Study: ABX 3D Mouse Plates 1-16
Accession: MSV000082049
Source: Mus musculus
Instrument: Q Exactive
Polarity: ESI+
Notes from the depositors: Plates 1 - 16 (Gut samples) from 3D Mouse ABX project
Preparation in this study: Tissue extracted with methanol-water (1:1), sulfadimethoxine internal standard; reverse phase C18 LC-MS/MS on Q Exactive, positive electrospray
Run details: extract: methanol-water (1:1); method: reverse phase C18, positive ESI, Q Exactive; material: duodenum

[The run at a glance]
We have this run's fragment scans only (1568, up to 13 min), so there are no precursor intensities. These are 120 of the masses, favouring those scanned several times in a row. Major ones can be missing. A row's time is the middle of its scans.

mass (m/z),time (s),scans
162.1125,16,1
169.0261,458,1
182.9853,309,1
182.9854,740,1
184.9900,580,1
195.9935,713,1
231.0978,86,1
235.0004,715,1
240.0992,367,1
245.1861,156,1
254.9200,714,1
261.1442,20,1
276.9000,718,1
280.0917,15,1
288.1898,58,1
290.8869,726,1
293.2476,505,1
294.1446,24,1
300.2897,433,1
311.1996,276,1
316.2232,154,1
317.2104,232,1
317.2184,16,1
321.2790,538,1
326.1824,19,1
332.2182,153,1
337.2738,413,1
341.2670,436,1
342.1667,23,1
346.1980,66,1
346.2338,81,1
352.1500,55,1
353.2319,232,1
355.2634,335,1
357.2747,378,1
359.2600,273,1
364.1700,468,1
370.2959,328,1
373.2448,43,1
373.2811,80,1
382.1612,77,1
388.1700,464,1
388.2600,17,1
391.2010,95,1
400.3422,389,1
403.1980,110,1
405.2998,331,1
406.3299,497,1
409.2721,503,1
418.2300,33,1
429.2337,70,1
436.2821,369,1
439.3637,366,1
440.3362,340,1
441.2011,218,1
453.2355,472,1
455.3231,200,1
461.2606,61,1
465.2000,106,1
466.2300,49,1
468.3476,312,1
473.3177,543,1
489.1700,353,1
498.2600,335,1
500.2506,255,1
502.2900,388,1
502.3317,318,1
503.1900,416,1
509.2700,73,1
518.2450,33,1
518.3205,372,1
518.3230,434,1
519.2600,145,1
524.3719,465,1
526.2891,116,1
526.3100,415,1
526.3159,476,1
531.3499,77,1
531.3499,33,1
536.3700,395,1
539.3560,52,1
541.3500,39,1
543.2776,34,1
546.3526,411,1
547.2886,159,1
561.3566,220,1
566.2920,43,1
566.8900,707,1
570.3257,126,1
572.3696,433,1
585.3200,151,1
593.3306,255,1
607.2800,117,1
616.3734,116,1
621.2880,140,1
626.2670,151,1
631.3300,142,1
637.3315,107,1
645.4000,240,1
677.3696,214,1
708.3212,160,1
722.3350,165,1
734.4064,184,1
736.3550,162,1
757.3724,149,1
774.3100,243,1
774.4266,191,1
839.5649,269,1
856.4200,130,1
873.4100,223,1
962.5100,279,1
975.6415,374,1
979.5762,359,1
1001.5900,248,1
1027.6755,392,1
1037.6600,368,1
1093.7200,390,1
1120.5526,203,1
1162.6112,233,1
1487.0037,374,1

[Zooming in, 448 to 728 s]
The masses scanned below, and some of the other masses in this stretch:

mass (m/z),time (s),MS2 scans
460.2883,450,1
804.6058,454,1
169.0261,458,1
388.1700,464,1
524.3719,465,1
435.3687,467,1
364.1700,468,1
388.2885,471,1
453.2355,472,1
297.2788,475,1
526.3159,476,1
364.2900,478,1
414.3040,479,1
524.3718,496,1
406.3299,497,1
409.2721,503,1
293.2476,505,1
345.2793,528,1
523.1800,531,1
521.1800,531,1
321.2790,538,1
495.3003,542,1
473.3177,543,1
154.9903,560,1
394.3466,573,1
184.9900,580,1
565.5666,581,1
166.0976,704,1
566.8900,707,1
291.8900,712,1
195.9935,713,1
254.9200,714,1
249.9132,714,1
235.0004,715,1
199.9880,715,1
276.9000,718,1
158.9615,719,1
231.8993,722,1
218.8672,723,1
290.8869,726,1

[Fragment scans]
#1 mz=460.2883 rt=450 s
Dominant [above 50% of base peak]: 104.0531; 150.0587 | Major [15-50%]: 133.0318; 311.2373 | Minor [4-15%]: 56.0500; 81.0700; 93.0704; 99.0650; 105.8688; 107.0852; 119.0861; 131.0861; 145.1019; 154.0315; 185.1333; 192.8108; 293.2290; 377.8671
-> Probably FA 22:6 amide of methionine, C27H41NO3S, as [M+H]+.
Assigned peaks:
- m/z 311.2373 C22H31O+ (loss of C5H11NO2S)
- m/z 293.2290 C19H33S+ (loss of C8H9NO3)
- m/z 185.1333 C14H17+
- m/z 154.0315 C7H8NOS+
- m/z 150.0587 C5H12NO2S+
- m/z 145.1019 C11H13+
- m/z 133.0318 C5H9O2S+
- m/z 131.0861 C10H11+
- m/z 119.0861 C9H11+
- m/z 107.0852 C8H11+
- m/z 104.0531 C4H10NS+
- m/z 93.0704 C7H9+
- m/z 81.0700 C6H9+
- m/z 56.0500 C3H6N+

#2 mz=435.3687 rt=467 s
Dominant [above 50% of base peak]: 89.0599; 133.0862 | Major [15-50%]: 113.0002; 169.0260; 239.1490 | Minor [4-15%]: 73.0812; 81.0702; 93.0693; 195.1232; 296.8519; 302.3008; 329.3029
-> Likely CCCCCCCCCCCCCCOCCOCCOCCOCCOCCO or a close isomer (C24H50O6, [M+H]+).
Assigned peaks:
- m/z 239.1490 C10H23O6+ (loss of C14H28)
- m/z 195.1232 C8H19O5+
- m/z 93.0693 C7H9+
- m/z 81.0702 C6H9+

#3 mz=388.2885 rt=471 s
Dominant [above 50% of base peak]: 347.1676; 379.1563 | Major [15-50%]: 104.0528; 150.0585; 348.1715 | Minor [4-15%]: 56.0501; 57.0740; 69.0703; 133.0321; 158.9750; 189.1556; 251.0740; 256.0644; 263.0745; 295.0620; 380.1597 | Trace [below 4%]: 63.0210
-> The ion is C21H42NO3S+. Some main peaks are unassigned, so the spectrum may be mixed.

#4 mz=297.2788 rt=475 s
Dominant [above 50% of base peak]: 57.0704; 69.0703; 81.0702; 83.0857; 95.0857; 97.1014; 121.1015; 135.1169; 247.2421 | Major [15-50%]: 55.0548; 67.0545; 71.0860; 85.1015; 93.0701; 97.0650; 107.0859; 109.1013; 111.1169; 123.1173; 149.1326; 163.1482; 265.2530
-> A weak lead: FA 18:1 methyl ester, C19H36O2, [M+H]+.
Assigned peaks:
- m/z 265.2530 C18H33O+ (loss of CH4O)
- m/z 247.2421 C18H31+
- m/z 163.1482 C12H19+
- m/z 149.1326 C11H17+
- m/z 135.1169 C10H15+
- m/z 123.1173 C9H15+ (loss of C10H22O2)
- m/z 121.1015 C9H13+
- m/z 111.1169 C8H15+ (loss of C11H22O2)
- m/z 109.1013 C8H13+ (loss of C11H24O2)
- m/z 107.0859 C8H11+
- m/z 97.1014 C7H13+
- m/z 97.0650 C6H9O+
- m/z 95.0857 C7H11+
- m/z 93.0701 C7H9+
- m/z 85.1015 C6H13+
- m/z 83.0857 C6H11+
- m/z 81.0702 C6H9+
- m/z 71.0860 C5H11+
- m/z 69.0703 C5H9+
- m/z 67.0545 C5H7+
- m/z 57.0704 C4H9+
- m/z 55.0548 C4H7+

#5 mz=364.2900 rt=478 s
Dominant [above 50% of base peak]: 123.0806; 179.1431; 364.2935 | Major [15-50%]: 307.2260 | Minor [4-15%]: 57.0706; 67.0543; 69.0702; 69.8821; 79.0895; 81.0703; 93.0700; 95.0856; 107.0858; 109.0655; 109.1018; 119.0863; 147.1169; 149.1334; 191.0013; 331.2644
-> Fragments with one fitting formula: 147.1169 C11H15+, 123.0806 C8H11O+, 119.0863 C9H11+, 109.1018 C8H13+, 109.0655 C7H9O+, 107.0858 C8H11+, 95.0856 C7H11+, 93.0700 C7H9+, 81.0703 C6H9+, 69.0702 C5H9+, 57.0706 C4H9+.

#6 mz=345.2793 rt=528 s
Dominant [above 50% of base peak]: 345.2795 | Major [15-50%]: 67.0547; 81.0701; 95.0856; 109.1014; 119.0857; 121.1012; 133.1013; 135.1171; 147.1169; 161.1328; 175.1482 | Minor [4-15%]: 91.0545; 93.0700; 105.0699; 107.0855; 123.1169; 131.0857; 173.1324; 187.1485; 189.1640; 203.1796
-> A weak lead: FA 22:4;O methyl ester, C23H38O3, [M+H-H2O]+.
Assigned peaks:
- m/z 345.2795 C23H37O2+ precursor
- m/z 203.1796 C15H23+ (loss of C8H14O2)
- m/z 189.1640 C14H21+ (loss of C9H16O2)
- m/z 187.1485 C14H19+ (loss of C9H18O2)
- m/z 175.1482 C13H19+ (loss of C10H18O2)
- m/z 173.1324 C13H17+ (loss of C10H20O2)
- m/z 161.1328 C12H17+ (loss of C11H20O2)
- m/z 147.1169 C11H15+ (loss of C12H22O2)
- m/z 135.1171 C10H15+
- m/z 133.1013 C10H13+
- m/z 131.0857 C10H11+
- m/z 123.1169 C9H15+
- m/z 121.1012 C9H13+
- m/z 119.0857 C9H11+
- m/z 109.1014 C8H13+
- m/z 107.0855 C8H11+
- m/z 105.0699 C8H9+
- m/z 95.0856 C7H11+
- m/z 93.0700 C7H9+
- m/z 91.0545 C7H7+
- m/z 81.0701 C6H9+
- m/z 67.0547 C5H7+

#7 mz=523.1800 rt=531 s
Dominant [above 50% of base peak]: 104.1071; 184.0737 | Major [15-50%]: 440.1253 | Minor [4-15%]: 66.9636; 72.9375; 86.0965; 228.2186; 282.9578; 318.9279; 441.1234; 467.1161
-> Fragments with one fitting formula: 104.1071 C5H14NO+, 86.0965 C5H12N+. Often a marker: 104.1071 (choline); isomers are possible.

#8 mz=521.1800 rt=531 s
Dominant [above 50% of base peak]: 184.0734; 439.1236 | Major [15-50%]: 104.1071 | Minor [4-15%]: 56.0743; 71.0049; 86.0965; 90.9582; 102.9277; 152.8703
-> Fragments with one fitting formula: 104.1071 C5H14NO+, 86.0965 C5H12N+. Often a marker: 104.1071 (choline); isomers are possible.

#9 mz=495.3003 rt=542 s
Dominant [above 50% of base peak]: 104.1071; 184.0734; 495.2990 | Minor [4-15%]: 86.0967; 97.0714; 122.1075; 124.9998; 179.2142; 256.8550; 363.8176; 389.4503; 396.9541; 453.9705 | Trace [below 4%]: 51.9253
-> Fragments with one fitting formula: 104.1071 C5H14NO+, 86.0967 C5H12N+. Often a marker: 104.1071 (choline); isomers are possible.

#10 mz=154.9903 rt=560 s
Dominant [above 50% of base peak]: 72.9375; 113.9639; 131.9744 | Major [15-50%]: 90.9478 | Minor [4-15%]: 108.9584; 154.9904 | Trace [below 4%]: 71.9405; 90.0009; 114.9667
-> Reads as inorganic or metal-containing ion.

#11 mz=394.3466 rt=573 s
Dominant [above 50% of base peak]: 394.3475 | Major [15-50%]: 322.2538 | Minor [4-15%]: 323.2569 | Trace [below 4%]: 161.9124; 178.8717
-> Tentatively DODPA, CC(C)(C)CC(C)(C)c1ccc(Nc2ccc(C(C)(C)CC(C)(C)C)cc2)cc1 (C28H43N, [M+H]+). Likely class: Benzene and substituted derivatives.
Assigned peaks:
- m/z 394.3475 C28H44N+ precursor
- m/z 322.2538 C23H32N+ (loss of C5H12)
Structure candidates for C28H43N [M+H]+, most likely first:
- DODPA, CC(C)(C)CC(C)(C)c1ccc(Nc2ccc(C(C)(C)CC(C)(C)C)cc2)cc1: 0.51
- CCCCCC(C)(C)c1ccc(Nc2ccc(C(C)(C)C)cc2CC)c(CC)c1: 0.04
- CCCCCC(C)(C)c1cccc(Nc2cccc(C(C)(C)CCCCC)c2)c1: 0.04
- CCCCCC(C)(C)c1ccc(Nc2ccc(C(C)(C)CCCCC)cc2)cc1: 0.03
- other: 0.38

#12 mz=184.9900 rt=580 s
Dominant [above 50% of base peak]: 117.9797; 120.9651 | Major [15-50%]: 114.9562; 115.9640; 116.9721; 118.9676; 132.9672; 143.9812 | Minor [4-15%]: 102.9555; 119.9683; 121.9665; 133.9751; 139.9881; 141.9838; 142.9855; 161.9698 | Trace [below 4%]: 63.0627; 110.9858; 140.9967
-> Reads as inorganic or metal-containing ion.

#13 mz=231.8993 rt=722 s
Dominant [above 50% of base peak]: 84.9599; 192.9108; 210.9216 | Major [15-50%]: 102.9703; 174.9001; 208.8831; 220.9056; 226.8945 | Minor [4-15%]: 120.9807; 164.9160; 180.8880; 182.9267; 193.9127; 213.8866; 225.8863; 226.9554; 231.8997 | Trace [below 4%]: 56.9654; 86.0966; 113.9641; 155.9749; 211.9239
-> Reads as inorganic or metal-containing ion.

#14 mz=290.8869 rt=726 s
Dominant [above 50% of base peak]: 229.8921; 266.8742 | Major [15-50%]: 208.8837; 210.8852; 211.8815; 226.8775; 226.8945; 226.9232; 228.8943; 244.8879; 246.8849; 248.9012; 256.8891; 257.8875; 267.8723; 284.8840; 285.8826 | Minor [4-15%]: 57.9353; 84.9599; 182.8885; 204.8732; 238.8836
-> Reads as inorganic or metal-containing ion.

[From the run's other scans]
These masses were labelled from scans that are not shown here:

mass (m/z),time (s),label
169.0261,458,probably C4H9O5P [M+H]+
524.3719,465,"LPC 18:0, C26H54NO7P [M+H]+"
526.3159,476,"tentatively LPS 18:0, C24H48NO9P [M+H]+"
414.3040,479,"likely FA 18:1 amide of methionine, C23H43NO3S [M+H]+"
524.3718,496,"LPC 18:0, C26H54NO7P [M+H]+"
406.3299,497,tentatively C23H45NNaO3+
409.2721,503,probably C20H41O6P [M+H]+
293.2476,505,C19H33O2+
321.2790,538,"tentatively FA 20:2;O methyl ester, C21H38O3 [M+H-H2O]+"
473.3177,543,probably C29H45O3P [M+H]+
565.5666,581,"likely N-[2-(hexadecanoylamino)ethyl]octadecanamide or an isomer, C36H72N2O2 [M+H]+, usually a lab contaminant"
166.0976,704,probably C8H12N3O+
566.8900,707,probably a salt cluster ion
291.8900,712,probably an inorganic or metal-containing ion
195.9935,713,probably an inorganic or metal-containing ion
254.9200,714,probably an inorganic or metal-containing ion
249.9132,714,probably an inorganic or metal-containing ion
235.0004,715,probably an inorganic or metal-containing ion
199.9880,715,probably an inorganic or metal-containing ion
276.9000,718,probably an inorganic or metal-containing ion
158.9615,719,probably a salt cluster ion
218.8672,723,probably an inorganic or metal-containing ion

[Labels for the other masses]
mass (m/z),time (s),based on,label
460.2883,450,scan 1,"likely FA 22:6 amide of methionine, C27H41NO3S [M+H]+"
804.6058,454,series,"likely an ethoxylated polymer, one of a series with steps of C2H4O"
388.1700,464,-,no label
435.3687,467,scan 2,"likely CCCCCCCCCCCCCCOCCOCCOCCOCCOCCO or an isomer, C24H50O6 [M+H]+, usually a lab contaminant"
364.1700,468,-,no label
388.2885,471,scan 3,probably C21H42NO3S+ (the spectrum may be mixed)
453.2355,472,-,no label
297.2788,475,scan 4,"tentatively FA 18:1 methyl ester, C19H36O2 [M+H]+"
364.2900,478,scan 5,no label
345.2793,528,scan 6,"tentatively FA 22:4;O methyl ester, C23H38O3 [M+H-H2O]+"
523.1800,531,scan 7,no label
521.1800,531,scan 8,no label
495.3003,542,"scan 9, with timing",probably [M+Na]+ of the molecule that gives 473.3177 (C29H45O3P)
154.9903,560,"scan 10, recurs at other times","probably an inorganic or metal-containing ion (perhaps background, or a peak's tail)"
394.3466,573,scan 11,"tentatively DODPA, C28H43N [M+H]+, usually a lab contaminant"
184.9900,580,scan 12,probably an inorganic or metal-containing ion
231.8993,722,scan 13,probably an inorganic or metal-containing ion
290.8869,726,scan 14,probably an inorganic or metal-containing ion

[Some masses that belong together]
- At 543 s, 2 masses probably come from one molecule, C29H45O3P: 473.3177 [M+H]+ and 495.3003 [M+Na]+.